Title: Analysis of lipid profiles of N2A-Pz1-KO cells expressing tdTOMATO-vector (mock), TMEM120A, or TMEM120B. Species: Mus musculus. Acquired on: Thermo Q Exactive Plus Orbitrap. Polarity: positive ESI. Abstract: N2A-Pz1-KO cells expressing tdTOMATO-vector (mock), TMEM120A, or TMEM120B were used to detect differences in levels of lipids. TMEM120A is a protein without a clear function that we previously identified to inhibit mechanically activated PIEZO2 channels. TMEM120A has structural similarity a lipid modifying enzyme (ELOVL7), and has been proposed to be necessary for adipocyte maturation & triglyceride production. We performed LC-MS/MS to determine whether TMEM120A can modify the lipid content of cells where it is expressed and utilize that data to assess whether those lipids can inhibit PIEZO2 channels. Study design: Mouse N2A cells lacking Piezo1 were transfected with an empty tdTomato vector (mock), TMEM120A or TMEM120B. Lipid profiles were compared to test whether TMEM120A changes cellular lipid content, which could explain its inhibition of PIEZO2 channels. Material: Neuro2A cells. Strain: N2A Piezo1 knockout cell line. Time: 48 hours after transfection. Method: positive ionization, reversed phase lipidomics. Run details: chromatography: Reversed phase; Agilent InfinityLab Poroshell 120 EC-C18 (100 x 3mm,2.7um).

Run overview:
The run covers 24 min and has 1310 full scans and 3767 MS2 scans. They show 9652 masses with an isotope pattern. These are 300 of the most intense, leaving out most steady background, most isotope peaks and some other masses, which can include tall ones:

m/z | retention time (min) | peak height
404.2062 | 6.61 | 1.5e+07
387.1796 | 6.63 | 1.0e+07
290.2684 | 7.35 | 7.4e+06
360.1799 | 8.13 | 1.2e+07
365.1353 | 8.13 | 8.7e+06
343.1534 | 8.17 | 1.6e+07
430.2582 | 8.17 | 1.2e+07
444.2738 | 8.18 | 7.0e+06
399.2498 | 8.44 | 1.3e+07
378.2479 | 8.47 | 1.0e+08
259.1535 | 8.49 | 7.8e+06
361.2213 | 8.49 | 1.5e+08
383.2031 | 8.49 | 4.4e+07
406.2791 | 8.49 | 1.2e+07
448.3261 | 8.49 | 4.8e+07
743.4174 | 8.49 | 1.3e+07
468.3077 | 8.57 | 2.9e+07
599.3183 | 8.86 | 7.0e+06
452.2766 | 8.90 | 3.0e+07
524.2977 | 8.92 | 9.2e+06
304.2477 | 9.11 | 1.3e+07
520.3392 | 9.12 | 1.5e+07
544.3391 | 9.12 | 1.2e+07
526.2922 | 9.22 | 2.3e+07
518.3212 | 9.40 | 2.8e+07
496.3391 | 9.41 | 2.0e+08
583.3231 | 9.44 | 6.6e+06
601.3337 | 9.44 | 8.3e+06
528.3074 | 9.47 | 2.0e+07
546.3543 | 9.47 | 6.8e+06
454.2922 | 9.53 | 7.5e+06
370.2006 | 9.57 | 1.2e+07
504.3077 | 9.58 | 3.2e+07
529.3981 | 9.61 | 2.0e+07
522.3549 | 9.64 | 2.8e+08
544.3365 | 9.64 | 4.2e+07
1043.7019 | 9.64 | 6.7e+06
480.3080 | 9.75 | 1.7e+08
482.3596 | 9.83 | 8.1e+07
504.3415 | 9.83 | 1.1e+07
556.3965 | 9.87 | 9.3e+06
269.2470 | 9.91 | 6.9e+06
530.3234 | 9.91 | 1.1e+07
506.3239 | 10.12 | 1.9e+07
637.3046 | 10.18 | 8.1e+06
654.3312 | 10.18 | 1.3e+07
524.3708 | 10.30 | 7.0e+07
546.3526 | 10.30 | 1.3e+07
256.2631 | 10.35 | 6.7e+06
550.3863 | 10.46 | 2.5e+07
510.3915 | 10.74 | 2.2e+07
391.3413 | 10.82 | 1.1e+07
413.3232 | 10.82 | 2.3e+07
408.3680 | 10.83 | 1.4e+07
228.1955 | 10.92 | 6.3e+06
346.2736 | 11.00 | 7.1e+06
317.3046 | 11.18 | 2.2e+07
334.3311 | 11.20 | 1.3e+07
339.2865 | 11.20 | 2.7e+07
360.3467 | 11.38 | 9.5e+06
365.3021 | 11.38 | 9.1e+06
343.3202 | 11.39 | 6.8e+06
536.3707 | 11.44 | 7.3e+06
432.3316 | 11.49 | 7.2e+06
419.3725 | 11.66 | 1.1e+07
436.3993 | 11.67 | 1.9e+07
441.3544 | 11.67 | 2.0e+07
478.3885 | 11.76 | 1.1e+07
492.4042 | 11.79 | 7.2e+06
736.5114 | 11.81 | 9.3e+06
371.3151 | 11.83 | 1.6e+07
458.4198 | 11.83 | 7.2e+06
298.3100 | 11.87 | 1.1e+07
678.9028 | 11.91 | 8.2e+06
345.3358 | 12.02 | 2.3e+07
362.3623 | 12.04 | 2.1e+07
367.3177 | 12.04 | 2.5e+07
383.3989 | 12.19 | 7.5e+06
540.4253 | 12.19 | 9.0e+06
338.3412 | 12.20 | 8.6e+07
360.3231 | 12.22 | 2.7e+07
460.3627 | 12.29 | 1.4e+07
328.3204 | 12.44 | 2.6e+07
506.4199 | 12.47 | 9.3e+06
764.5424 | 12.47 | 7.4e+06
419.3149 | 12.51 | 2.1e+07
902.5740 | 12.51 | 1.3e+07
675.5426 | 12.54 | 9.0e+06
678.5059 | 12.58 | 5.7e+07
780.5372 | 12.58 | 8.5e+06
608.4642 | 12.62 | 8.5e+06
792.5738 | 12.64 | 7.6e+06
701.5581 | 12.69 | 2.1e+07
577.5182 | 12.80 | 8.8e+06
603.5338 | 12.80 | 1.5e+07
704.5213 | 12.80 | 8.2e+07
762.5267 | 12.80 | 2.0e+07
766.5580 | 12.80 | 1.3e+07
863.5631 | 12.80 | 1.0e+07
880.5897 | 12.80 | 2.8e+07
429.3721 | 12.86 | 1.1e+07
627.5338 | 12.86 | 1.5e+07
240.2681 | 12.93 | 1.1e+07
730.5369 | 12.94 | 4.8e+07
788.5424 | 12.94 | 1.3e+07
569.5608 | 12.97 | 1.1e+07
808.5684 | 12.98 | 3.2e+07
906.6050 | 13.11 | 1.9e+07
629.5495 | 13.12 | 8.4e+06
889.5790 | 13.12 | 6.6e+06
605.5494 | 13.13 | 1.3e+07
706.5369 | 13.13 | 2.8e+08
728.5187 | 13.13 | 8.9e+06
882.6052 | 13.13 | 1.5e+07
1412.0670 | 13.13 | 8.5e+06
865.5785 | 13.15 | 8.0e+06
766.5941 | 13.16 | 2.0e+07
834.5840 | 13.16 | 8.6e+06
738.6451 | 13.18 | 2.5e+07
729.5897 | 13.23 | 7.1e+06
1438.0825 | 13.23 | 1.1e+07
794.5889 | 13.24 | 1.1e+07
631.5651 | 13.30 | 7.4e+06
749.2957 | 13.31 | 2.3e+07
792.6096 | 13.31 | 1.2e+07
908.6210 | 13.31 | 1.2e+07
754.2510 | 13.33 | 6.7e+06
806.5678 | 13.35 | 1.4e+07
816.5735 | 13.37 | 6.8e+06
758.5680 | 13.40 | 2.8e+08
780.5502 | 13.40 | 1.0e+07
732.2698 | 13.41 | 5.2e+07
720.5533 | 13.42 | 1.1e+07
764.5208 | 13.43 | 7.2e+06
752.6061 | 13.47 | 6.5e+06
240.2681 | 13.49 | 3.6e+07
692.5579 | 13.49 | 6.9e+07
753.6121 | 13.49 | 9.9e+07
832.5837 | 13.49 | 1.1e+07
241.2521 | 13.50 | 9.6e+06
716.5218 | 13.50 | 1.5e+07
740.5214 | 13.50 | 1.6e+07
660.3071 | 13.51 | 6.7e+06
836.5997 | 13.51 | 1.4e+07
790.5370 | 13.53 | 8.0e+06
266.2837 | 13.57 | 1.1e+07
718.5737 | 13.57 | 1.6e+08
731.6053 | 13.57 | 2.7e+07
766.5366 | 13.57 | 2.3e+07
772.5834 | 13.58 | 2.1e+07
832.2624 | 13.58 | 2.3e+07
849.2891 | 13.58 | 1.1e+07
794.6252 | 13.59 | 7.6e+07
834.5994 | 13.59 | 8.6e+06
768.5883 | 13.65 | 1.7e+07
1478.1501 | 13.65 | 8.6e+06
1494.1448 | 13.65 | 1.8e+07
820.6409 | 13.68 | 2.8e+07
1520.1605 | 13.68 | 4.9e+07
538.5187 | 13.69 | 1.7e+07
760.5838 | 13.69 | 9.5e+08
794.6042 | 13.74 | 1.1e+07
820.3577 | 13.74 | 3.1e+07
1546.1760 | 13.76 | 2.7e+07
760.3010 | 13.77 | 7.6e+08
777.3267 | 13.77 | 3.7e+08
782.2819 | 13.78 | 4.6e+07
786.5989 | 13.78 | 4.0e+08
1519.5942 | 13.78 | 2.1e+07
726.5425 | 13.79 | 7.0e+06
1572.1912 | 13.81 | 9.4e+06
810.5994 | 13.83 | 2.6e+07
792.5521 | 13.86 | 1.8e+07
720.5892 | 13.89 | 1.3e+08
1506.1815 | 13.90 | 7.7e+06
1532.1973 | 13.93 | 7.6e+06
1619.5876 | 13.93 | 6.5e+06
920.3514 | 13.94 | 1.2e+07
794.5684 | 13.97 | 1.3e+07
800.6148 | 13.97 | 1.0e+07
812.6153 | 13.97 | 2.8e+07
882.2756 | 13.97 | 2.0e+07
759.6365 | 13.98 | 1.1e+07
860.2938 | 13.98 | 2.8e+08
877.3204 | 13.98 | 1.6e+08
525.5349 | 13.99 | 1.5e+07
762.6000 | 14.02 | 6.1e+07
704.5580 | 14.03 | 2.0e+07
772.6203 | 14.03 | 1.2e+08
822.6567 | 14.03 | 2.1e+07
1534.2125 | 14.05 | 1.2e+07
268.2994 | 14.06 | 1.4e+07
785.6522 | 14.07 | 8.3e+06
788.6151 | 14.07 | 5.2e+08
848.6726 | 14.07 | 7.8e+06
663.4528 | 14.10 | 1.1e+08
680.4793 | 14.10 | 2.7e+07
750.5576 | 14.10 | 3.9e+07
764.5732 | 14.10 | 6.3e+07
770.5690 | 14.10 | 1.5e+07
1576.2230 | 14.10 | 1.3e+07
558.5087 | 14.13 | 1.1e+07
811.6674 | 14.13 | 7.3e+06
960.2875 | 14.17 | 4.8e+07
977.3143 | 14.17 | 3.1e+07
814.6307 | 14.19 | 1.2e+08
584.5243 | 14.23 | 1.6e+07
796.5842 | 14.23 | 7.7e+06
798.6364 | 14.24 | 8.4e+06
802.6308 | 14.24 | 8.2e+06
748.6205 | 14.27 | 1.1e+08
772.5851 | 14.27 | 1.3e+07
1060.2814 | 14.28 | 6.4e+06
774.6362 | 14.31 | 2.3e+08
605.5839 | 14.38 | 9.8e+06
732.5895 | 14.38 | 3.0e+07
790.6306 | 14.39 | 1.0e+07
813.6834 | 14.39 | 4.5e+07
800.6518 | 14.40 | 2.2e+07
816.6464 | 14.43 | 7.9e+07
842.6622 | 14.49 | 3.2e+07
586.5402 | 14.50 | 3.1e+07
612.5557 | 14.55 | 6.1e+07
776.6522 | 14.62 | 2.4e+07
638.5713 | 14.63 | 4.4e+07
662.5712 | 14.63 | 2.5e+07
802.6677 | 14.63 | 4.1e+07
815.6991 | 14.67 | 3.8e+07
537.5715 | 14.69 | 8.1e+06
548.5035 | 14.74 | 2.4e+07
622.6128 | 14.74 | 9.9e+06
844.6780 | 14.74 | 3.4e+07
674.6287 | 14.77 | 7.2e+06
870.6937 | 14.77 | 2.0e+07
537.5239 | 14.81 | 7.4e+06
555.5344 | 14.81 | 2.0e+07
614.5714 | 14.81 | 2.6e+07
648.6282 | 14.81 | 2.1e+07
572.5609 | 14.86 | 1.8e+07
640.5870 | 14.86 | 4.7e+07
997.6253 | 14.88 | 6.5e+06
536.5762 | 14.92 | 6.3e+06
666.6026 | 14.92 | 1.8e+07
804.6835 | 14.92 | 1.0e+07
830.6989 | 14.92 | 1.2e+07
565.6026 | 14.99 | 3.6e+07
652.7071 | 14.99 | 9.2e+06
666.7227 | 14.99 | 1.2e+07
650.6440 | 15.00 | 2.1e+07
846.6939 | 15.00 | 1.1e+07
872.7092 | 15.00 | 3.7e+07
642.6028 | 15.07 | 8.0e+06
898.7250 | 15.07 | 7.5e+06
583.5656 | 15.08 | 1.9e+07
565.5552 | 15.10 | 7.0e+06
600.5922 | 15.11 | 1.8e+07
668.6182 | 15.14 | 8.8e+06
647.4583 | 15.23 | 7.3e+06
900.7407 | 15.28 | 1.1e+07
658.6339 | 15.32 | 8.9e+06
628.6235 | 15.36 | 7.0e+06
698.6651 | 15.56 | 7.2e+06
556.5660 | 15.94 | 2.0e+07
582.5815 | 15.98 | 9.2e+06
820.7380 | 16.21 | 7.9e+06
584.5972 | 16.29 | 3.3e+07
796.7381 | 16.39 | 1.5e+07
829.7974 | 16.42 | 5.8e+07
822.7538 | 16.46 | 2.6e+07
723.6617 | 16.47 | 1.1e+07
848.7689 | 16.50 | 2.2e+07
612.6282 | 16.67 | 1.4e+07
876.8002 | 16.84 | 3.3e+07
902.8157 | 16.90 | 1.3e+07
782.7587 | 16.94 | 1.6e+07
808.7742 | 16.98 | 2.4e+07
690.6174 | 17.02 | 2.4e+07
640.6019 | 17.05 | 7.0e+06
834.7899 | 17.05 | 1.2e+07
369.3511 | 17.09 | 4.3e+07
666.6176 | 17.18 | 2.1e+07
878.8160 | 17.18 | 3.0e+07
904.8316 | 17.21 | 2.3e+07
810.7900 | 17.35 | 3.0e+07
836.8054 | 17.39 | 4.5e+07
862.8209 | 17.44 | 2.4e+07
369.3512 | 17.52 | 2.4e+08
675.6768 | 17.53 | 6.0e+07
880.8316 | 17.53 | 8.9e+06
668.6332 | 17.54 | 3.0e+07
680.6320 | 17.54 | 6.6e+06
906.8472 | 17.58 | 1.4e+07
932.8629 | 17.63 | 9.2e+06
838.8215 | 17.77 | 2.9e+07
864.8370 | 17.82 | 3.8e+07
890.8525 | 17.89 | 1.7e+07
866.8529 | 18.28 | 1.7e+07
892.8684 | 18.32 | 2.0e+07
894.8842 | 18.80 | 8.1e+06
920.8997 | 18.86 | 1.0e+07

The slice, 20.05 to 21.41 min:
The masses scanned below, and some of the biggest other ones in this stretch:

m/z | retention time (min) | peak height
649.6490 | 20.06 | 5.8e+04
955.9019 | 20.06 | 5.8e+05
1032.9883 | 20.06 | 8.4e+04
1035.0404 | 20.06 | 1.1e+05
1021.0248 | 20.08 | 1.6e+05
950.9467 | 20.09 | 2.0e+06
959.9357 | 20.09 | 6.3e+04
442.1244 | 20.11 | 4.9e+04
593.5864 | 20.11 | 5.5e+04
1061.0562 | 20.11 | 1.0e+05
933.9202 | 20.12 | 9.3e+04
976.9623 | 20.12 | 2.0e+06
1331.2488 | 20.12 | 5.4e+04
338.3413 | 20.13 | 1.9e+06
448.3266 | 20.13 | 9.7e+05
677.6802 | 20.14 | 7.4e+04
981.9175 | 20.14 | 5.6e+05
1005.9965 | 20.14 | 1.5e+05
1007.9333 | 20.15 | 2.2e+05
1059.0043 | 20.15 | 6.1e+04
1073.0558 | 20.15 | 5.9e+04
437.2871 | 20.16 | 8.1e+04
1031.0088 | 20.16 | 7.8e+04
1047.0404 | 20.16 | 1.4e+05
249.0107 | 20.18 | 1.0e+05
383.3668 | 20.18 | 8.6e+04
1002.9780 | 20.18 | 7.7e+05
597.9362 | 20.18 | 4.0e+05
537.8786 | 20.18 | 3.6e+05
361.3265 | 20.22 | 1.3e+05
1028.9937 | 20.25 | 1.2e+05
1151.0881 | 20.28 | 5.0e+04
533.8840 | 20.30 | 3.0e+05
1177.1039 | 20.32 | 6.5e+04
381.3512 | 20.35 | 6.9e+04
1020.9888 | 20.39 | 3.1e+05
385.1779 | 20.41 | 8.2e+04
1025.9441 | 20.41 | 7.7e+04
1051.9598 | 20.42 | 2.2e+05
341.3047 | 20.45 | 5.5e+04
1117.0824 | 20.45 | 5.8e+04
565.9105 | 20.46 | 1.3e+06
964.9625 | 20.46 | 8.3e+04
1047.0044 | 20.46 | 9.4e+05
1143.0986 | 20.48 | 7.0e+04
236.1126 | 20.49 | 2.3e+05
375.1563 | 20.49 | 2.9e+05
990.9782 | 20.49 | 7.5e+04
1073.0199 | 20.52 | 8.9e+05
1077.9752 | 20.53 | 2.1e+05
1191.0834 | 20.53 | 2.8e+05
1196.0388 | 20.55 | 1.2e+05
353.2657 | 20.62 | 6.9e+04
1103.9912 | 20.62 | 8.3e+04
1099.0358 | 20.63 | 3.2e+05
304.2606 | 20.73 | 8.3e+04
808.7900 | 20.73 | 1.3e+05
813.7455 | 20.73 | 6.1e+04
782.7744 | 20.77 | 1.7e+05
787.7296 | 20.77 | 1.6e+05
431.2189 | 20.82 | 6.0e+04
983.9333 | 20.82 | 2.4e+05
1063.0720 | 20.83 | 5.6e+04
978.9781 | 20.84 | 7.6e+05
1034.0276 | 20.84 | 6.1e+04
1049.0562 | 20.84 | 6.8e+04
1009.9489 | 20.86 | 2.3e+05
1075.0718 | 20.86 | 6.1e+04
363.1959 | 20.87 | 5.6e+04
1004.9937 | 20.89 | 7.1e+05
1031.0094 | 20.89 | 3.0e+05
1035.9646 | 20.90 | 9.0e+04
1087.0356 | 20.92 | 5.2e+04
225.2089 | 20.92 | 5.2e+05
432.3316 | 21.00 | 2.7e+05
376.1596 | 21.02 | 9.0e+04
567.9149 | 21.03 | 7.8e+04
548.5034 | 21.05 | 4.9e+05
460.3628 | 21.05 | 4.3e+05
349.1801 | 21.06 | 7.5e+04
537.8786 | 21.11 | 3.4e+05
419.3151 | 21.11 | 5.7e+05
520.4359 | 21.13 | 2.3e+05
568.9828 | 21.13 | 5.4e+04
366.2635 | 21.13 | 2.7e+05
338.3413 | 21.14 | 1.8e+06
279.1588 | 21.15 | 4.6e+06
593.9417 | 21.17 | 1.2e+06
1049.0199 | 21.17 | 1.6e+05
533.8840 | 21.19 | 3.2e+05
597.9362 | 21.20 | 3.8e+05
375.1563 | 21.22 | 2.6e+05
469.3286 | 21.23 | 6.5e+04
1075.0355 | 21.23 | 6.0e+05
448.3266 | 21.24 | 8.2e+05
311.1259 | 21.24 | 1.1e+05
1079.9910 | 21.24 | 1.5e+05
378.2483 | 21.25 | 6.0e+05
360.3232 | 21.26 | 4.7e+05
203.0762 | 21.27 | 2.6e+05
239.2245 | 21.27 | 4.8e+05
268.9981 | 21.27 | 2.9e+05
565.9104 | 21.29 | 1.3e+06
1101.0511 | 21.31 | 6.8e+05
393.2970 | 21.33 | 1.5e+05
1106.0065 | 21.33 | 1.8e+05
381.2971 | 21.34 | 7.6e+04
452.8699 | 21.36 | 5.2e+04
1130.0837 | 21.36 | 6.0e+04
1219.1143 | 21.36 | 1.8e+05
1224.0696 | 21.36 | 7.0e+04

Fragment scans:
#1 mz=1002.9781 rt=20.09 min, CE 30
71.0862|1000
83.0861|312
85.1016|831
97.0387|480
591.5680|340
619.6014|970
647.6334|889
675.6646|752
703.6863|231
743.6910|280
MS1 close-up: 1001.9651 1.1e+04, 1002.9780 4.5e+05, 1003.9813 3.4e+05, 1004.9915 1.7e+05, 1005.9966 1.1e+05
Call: Fragment formulas: 85.1016 C6H13+, 83.0861 C6H11+, 71.0862 C5H11+. Composition C65H128NO5+; not identified further.

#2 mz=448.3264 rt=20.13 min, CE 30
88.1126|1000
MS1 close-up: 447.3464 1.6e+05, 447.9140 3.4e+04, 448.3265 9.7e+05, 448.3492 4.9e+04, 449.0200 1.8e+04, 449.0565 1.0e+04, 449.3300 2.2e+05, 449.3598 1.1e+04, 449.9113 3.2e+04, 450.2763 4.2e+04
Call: Fragments with one fitting formula: 88.1126 C5H14N+. Tentative formulas, best first: C23H46NO7+, score 0.79. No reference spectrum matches.

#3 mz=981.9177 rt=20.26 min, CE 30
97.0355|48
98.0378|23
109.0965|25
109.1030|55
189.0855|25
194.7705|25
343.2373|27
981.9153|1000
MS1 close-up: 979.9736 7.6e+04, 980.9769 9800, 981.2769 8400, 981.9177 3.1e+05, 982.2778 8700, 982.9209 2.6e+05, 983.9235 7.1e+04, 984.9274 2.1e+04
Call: Ion formula probably C63H122NaO5+. Another ion of the same compound would help confirm this.

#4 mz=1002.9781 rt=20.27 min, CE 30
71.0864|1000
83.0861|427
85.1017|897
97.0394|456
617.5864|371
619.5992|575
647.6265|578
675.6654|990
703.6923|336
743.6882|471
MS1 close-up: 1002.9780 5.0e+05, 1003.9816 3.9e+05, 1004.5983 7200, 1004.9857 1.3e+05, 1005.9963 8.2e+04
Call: Fragments: 675.6654 C45H87O3+, 85.1017 C6H13+, 83.0861 C6H11+, 71.0864 C5H11+. Ion formula probably C65H128NO5+.

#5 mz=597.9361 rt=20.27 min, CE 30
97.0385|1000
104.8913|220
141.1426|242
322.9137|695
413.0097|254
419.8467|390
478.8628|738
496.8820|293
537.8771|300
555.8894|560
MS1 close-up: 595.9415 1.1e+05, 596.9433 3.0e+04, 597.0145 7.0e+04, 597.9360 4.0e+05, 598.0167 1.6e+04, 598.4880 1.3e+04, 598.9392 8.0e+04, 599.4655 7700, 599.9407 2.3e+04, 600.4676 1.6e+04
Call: Likely inorganic or metal-containing ion.

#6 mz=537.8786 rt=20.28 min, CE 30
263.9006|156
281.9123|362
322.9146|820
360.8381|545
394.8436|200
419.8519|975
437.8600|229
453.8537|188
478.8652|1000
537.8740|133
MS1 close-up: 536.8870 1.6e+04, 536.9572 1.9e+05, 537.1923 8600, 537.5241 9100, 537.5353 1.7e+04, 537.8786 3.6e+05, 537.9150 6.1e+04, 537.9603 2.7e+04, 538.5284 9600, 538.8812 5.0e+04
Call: Likely inorganic or metal-containing ion.

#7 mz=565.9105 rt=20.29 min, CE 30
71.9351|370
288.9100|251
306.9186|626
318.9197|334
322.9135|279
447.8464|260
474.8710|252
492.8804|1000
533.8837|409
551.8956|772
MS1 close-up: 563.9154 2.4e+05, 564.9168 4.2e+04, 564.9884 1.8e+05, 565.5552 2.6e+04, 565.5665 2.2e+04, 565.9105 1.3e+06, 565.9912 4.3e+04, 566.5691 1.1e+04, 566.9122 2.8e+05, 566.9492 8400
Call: Likely inorganic or metal-containing ion.

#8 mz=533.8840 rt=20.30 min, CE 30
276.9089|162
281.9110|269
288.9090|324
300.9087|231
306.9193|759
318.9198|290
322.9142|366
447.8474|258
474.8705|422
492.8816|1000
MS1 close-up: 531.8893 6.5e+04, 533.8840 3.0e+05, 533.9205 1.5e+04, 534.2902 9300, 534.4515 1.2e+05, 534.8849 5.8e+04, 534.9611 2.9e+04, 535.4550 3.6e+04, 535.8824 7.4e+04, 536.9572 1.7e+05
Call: Likely inorganic or metal-containing ion.

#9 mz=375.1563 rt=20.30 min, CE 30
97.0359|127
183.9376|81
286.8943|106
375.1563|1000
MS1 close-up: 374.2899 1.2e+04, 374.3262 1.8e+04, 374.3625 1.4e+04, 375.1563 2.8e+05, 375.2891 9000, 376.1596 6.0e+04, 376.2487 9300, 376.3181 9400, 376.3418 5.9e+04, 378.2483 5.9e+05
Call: Composition C22H24NaO4+; not identified further. Another ion of the same compound would help confirm this.

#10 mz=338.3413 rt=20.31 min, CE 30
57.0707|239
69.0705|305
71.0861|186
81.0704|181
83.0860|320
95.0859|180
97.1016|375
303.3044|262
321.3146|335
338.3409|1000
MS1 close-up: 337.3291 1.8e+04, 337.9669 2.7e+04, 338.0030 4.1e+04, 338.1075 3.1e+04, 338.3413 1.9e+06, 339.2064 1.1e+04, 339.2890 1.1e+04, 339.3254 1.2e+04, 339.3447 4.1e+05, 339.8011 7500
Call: Neutral losses: H2O + NH3 to 303.3044. Ion C22H44NO+, likely [M+H]+ of C22H43NO; structure open.

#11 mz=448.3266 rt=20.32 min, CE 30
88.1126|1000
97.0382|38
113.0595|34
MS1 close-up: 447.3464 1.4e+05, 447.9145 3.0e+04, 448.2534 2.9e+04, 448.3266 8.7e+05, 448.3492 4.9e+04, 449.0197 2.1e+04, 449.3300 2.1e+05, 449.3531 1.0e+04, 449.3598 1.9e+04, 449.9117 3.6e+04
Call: Fragments with one fitting formula: 88.1126 C5H14N+. Tentative formulas, best first: C23H46NO7+, score 0.80. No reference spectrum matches.

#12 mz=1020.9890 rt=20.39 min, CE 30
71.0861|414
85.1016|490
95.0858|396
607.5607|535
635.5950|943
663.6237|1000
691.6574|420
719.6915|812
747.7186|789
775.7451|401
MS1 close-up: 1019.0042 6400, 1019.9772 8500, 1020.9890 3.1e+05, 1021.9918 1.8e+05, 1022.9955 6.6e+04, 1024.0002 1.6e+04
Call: Fragments with one fitting formula: 95.0858 C7H11+, 85.1016 C6H13+, 71.0861 C5H11+. No confident formula. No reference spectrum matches.

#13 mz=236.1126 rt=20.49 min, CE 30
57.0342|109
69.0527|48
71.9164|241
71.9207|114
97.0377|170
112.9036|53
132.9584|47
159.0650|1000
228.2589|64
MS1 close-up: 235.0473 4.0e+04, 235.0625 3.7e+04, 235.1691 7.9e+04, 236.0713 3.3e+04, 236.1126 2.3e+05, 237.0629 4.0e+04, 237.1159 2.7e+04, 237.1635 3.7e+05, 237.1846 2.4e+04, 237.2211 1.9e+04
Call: [M+NH4]+ of C9H14O6; a weak lead is triacetin, CC(=O)OCC(COC(C)=O)OC(C)=O or something close to it.
Chance of each structure for C9H14O6 [M+NH4]+:
- triacetin, CC(=O)OCC(COC(C)=O)OC(C)=O 0.48
- none of these 0.52

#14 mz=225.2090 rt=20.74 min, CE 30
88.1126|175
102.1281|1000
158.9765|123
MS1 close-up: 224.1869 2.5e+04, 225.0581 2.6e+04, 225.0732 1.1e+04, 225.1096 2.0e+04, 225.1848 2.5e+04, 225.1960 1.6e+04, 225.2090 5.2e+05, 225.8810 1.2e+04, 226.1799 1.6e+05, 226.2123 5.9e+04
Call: Fragments with one fitting formula: 102.1281 C6H16N+, 88.1126 C5H14N+. No confident formula. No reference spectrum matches.

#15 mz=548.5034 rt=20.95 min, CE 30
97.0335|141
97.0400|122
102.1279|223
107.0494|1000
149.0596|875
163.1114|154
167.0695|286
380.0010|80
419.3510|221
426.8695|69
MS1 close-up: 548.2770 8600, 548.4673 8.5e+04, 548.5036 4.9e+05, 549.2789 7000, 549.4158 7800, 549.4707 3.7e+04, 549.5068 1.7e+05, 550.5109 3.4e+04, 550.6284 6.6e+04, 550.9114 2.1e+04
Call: Ion formula probably C35H66NO3+. The call may need more than this one scan.

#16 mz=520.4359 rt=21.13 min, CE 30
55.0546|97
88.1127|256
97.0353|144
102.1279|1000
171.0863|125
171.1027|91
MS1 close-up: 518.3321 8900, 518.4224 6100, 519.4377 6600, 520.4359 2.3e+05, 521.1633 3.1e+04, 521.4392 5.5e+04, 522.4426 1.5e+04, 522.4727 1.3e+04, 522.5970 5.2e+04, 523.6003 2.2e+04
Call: Tentative formulas, best first: C32H58NO4+, score 0.71. If C32H58NO4+: assigned product ions: 171.1027 C9H15O3+, 102.1279 C6H16N+, 88.1127 C5H14N+, 55.0546 C4H7+. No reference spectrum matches.

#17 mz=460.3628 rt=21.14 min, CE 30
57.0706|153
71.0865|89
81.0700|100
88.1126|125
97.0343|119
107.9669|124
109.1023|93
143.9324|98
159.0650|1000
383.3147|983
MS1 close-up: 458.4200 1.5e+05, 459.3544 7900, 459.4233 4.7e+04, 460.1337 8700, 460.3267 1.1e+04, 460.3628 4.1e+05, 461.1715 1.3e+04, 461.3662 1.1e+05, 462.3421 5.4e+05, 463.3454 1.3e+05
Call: Fragments: 159.0650 C7H11O4+, 57.0706 C4H9+. Ion formula probably C25H50NO6+.

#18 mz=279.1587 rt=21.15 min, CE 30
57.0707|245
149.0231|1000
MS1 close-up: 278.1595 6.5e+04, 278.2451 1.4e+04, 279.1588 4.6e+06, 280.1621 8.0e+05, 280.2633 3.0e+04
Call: Fragments: 149.0231 C8H5O3+, 57.0707 C4H9+. Ion C16H23O4+, likely [M+H]+ of C16H22O4; structure open.

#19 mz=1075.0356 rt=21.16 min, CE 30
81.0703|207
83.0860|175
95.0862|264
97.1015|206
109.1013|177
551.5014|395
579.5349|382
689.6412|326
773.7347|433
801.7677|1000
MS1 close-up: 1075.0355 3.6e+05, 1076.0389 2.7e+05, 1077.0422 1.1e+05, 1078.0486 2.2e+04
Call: Composition C69H136NO6+; not identified further.

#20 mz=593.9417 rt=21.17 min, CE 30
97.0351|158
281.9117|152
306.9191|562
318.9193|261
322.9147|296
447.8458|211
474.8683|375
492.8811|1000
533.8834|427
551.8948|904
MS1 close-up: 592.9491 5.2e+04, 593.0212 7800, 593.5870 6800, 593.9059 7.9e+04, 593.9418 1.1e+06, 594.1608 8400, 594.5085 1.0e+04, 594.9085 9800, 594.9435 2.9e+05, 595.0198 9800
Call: Likely inorganic or metal-containing ion.

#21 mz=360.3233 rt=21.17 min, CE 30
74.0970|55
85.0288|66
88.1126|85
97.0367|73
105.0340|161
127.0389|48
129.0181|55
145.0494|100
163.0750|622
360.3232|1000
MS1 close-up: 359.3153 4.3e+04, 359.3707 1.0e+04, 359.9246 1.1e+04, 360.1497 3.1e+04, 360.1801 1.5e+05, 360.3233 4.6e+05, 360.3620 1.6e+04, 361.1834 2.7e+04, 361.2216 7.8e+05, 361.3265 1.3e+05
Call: Composition C22H43NNaO+; not identified further. Another ion of the same compound would help confirm this.

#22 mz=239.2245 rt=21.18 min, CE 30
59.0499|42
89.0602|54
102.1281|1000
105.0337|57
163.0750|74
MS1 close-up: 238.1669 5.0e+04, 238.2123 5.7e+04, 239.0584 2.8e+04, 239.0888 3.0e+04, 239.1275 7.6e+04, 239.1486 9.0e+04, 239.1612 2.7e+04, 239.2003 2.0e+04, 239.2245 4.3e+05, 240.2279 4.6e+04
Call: Fragments with one fitting formula: 102.1281 C6H16N+. No confident formula. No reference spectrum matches.

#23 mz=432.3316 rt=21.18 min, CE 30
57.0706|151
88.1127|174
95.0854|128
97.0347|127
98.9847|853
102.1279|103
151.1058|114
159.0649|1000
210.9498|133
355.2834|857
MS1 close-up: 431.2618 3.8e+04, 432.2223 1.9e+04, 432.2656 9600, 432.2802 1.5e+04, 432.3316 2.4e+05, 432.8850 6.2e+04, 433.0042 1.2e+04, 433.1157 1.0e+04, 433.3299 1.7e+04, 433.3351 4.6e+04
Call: Ion formula probably C23H46NO6+.

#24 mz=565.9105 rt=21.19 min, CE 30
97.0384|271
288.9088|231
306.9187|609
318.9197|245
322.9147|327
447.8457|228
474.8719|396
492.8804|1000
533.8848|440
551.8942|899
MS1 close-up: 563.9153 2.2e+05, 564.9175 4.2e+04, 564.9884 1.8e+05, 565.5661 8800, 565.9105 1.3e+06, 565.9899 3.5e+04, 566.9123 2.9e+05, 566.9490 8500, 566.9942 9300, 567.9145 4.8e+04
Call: Likely inorganic or metal-containing ion.

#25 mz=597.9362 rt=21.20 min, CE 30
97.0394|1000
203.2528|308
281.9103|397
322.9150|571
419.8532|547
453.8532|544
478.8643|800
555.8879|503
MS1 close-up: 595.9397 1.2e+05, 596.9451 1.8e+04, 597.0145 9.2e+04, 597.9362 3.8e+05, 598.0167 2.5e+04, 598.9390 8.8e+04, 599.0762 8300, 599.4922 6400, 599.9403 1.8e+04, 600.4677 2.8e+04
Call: Likely inorganic or metal-containing ion.

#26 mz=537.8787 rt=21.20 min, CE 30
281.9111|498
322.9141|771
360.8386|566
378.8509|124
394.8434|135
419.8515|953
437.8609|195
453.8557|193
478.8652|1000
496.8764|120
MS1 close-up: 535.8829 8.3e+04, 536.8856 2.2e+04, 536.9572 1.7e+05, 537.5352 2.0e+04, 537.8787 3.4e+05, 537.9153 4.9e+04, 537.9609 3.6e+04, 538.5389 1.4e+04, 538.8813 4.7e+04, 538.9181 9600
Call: Likely inorganic or metal-containing ion.

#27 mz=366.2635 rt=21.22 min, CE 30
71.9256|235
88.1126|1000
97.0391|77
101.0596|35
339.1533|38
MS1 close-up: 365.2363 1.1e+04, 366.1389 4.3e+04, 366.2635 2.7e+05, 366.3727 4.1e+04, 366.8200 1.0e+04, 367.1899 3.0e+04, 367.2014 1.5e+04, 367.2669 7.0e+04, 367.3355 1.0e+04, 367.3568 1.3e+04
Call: Ion formula probably C21H36NO4+.

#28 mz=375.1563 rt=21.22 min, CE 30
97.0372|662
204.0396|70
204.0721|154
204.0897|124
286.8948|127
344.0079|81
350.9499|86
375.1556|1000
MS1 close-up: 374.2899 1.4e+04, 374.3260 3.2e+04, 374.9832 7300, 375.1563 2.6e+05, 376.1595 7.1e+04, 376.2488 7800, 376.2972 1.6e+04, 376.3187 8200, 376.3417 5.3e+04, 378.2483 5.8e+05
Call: Composition C22H24NaO4+; not identified further. Another ion of the same compound would help confirm this.

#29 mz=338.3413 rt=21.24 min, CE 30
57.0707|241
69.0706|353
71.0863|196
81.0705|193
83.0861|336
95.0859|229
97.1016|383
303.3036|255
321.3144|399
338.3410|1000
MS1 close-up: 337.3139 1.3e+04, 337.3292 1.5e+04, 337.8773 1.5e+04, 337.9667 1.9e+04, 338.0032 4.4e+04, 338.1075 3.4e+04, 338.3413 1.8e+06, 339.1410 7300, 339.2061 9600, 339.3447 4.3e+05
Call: Composition C22H44NO+; not identified further.

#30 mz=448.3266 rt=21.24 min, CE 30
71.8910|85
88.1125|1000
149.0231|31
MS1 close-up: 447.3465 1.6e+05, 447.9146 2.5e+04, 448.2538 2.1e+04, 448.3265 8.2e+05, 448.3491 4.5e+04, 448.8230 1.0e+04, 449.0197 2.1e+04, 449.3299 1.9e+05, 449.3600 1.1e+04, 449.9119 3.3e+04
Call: Fragments with one fitting formula: 88.1125 C5H14N+. Tentative formulas, best first: C23H46NO7+, score 0.53. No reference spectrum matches.

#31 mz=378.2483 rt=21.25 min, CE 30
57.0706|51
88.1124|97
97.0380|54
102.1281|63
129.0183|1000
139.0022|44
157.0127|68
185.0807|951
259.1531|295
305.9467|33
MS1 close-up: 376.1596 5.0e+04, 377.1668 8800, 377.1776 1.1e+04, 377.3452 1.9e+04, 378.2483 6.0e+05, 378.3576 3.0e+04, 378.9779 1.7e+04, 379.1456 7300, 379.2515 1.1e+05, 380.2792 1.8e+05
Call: [M+NH4]+ of C18H32O7; probably Tributyl citrate, CCCCOC(=O)CC(O)(CC(=O)OCCCC)C(=O)OCCCC or a near isomer.
Chance of each structure for C18H32O7 [M+NH4]+:
- Tributyl citrate, CCCCOC(=O)CC(O)(CC(=O)OCCCC)C(=O)OCCCC 0.35
- tris(2-methylpropyl) 2-hydroxypropane-1,2,3-tricarboxylate, CC(C)COC(=O)CC(O)(CC(=O)OCC(C)C)C(=O)OCC(C)C 0.05
- dibutyl 2-(1-butylperoxyethenyl)-2-hydroxybutanedioate, C=C(OOCCCC)C(O)(CC(=O)OCCCC)C(=O)OCCCC 0.03
- none of these 0.57

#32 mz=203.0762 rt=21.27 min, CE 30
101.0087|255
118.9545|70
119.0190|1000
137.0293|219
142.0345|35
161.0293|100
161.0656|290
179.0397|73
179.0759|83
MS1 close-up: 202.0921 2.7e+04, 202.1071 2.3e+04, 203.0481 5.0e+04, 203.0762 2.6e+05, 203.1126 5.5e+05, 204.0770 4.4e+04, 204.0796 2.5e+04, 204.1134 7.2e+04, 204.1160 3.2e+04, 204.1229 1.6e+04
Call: Reads as magnesium adduct ion (MgC7H15O5+). The spectrum may be mixed.

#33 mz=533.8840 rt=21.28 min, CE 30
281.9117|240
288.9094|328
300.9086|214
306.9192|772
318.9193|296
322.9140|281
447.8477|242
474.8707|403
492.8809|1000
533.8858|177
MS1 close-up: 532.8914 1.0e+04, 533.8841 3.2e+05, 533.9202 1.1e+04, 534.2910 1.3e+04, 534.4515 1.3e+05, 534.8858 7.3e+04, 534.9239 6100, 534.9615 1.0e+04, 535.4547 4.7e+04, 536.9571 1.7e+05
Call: Likely inorganic or metal-containing ion.

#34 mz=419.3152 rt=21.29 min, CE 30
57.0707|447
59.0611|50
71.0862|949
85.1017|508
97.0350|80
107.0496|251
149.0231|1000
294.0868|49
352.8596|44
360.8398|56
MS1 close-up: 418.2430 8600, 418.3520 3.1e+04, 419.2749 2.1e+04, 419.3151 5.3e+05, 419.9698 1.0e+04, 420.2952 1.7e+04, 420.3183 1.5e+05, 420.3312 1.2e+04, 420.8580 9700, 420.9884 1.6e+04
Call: Fragments with one fitting formula: 107.0496 C7H7O+, 85.1017 C6H13+, 71.0862 C5H11+. No confident formula. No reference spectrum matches.

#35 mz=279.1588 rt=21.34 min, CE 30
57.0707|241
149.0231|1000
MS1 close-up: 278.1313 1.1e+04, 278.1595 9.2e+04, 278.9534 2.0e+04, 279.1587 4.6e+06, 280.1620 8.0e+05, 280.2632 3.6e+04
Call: Ion C16H23O4+, likely [M+H]+ of C16H22O4; structure open. Class: Benzene and substituted derivatives.

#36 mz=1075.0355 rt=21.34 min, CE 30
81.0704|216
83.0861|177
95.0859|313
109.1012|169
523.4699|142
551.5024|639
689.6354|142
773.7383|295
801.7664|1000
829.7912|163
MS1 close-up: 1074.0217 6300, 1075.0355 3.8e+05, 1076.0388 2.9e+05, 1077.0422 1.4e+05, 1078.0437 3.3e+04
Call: Composition C69H136NO6+; not identified further.

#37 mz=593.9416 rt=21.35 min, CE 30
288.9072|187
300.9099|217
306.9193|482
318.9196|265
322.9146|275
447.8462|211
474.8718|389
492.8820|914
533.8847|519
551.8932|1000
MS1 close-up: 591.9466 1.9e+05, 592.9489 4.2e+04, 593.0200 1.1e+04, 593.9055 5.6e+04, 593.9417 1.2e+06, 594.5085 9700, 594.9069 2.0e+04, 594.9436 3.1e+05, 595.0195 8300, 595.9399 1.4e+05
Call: Likely inorganic or metal-containing ion.

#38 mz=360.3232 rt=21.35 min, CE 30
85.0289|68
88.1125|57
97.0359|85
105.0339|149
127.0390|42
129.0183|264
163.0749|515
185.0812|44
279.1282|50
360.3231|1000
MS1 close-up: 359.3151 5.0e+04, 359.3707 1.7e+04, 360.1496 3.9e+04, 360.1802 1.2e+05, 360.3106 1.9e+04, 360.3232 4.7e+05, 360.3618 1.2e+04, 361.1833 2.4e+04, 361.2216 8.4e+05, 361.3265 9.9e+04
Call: Composition C22H43NNaO+; not identified further. Another ion of the same compound would help confirm this.

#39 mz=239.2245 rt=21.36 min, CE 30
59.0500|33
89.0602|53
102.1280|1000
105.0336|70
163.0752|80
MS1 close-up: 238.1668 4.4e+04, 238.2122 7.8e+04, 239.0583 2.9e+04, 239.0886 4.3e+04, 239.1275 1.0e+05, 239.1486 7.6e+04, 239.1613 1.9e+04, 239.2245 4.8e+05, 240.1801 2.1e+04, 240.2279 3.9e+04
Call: Fragments with one fitting formula: 102.1280 C6H16N+. No confident formula. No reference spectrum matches.

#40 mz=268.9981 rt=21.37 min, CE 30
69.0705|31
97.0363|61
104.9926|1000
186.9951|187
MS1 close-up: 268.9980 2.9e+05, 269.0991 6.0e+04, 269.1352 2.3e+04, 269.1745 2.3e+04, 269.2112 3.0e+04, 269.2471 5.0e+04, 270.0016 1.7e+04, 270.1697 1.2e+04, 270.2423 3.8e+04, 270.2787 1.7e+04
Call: Reads as salt cluster ion (C6H9O6Na4+).

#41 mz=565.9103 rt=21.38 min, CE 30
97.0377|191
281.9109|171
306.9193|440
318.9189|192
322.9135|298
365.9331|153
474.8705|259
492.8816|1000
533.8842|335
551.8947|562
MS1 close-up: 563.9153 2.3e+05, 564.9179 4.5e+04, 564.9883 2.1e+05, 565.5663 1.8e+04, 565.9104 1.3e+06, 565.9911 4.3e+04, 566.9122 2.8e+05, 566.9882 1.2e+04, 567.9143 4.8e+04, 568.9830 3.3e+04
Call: Likely inorganic or metal-containing ion.

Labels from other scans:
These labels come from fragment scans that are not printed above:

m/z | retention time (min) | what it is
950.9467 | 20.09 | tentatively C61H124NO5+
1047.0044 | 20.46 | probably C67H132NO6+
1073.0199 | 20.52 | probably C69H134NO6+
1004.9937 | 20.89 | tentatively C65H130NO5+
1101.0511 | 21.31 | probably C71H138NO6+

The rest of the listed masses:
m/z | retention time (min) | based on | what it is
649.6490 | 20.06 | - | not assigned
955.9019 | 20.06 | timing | probably [M+Na]+ of the molecule that gives 950.9467 (tentatively C61H120O5)
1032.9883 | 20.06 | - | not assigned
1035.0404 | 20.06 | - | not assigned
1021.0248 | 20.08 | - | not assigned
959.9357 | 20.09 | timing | probably [M+H]+ of the molecule that gives 981.9175 (tentatively C63H122O5)
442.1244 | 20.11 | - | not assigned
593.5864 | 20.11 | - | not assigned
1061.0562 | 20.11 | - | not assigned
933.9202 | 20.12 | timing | probably [M+H]+ of the molecule that gives 950.9467 (tentatively C61H120O5)
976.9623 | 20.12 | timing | probably [M+NH4]+ of the molecule that gives 981.9175 (tentatively C63H122O5)
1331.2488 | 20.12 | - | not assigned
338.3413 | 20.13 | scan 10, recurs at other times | probably C22H43NO [M+H]+ (perhaps background, or a peak's tail)
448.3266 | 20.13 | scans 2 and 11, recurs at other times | not assigned (perhaps background, or a peak's tail)
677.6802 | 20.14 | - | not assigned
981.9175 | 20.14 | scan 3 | tentatively C63H122NaO5+, which with 959.9357 and 976.9623 fits [M+Na]+ of C63H122O5
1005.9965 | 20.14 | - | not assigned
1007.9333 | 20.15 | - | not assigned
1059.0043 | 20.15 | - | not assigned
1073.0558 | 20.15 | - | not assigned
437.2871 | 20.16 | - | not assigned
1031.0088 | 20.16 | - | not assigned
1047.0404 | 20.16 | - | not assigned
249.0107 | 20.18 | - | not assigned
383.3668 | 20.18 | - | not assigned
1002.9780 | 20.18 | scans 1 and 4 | probably C65H128NO5+
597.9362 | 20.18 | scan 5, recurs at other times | probably an inorganic or metal-containing ion (perhaps background, or a peak's tail)
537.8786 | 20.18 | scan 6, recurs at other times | probably an inorganic or metal-containing ion (perhaps background, or a peak's tail)
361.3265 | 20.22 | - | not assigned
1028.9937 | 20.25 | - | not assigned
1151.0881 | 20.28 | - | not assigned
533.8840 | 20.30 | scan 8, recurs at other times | probably an inorganic or metal-containing ion (perhaps background, or a peak's tail)
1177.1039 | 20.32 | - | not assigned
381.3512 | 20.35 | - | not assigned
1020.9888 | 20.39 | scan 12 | not assigned
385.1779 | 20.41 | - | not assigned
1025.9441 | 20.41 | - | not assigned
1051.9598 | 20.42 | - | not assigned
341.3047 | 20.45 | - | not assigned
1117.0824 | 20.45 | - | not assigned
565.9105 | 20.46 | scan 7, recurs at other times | probably an inorganic or metal-containing ion (perhaps background, or a peak's tail)
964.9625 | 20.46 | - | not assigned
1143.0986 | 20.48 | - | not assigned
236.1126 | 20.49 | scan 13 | tentatively triacetin or an isomer, C9H14O6 [M+NH4]+
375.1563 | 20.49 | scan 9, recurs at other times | probably C22H24NaO4+ (perhaps background, or a peak's tail)
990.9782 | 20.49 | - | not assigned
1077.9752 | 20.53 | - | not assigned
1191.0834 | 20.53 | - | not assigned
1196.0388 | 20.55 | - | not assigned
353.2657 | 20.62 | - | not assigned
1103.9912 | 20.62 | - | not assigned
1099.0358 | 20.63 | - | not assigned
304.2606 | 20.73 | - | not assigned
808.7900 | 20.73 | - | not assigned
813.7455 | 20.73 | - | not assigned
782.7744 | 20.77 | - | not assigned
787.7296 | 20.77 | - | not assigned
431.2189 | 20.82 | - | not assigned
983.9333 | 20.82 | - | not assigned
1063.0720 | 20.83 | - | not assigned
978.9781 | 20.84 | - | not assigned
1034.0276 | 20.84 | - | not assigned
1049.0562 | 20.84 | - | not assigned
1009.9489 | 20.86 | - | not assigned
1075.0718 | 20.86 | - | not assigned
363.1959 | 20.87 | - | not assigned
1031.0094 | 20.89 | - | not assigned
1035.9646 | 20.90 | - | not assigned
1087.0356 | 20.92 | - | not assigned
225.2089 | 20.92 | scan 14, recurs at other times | not assigned (perhaps background, or a peak's tail)
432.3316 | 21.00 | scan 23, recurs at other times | tentatively C23H46NO6+ (perhaps background, or a peak's tail)
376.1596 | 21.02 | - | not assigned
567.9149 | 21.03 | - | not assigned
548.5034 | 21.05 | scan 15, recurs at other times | tentatively C35H66NO3+ (perhaps background, or a peak's tail)
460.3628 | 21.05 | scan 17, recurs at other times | tentatively C25H50NO6+ (perhaps background, or a peak's tail)
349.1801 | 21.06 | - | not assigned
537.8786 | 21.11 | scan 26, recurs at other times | probably an inorganic or metal-containing ion (perhaps background, or a peak's tail)
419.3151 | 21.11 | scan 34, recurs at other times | not assigned (perhaps background, or a peak's tail)
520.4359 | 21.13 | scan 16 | not assigned
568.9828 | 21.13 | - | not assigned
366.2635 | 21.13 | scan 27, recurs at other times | tentatively C21H36NO4+ (perhaps background, or a peak's tail)
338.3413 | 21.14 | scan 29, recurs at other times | C22H44NO+ (perhaps background, or a peak's tail)
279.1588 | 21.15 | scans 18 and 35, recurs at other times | probably C16H22O4 [M+H]+ (perhaps background, or a peak's tail)
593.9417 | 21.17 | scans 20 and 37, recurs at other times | probably an inorganic or metal-containing ion (perhaps background, or a peak's tail)
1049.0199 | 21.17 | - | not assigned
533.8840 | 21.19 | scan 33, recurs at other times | probably an inorganic or metal-containing ion (perhaps background, or a peak's tail)
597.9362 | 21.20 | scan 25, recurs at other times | probably an inorganic or metal-containing ion (perhaps background, or a peak's tail)
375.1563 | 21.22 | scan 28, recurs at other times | probably C22H24NaO4+ (perhaps background, or a peak's tail)
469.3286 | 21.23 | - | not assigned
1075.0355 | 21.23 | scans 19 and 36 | probably C69H136NO6+
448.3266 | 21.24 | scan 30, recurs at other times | not assigned (perhaps background, or a peak's tail)
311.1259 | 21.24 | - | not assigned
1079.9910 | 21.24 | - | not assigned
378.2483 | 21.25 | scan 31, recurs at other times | likely Tributyl citrate or an isomer, C18H32O7 [M+NH4]+, usually a lab contaminant (perhaps background, or a peak's tail)
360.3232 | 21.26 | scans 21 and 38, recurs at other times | probably C22H43NNaO+ (perhaps background, or a peak's tail)
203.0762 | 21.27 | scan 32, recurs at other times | probably a magnesium adduct ion (perhaps background, or a peak's tail)
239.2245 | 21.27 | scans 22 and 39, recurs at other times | not assigned (perhaps background, or a peak's tail)
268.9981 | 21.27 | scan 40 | probably a salt cluster ion
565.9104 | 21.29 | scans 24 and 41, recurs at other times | probably an inorganic or metal-containing ion (perhaps background, or a peak's tail)
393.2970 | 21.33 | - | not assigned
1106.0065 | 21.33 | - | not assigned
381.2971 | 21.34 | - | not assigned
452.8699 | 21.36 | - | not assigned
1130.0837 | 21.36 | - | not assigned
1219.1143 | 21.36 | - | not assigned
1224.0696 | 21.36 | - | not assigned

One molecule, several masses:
- At 20.09 min, 3 masses probably come from one molecule, C61H120O5: 950.9467 [M+NH4]+, 933.9202 [M+H]+ and 955.9019 [M+Na]+.
- At 20.14 min, 3 masses probably come from one molecule, C63H122O5: 981.9175 [M+Na]+, 959.9357 [M+H]+ and 976.9623 [M+NH4]+.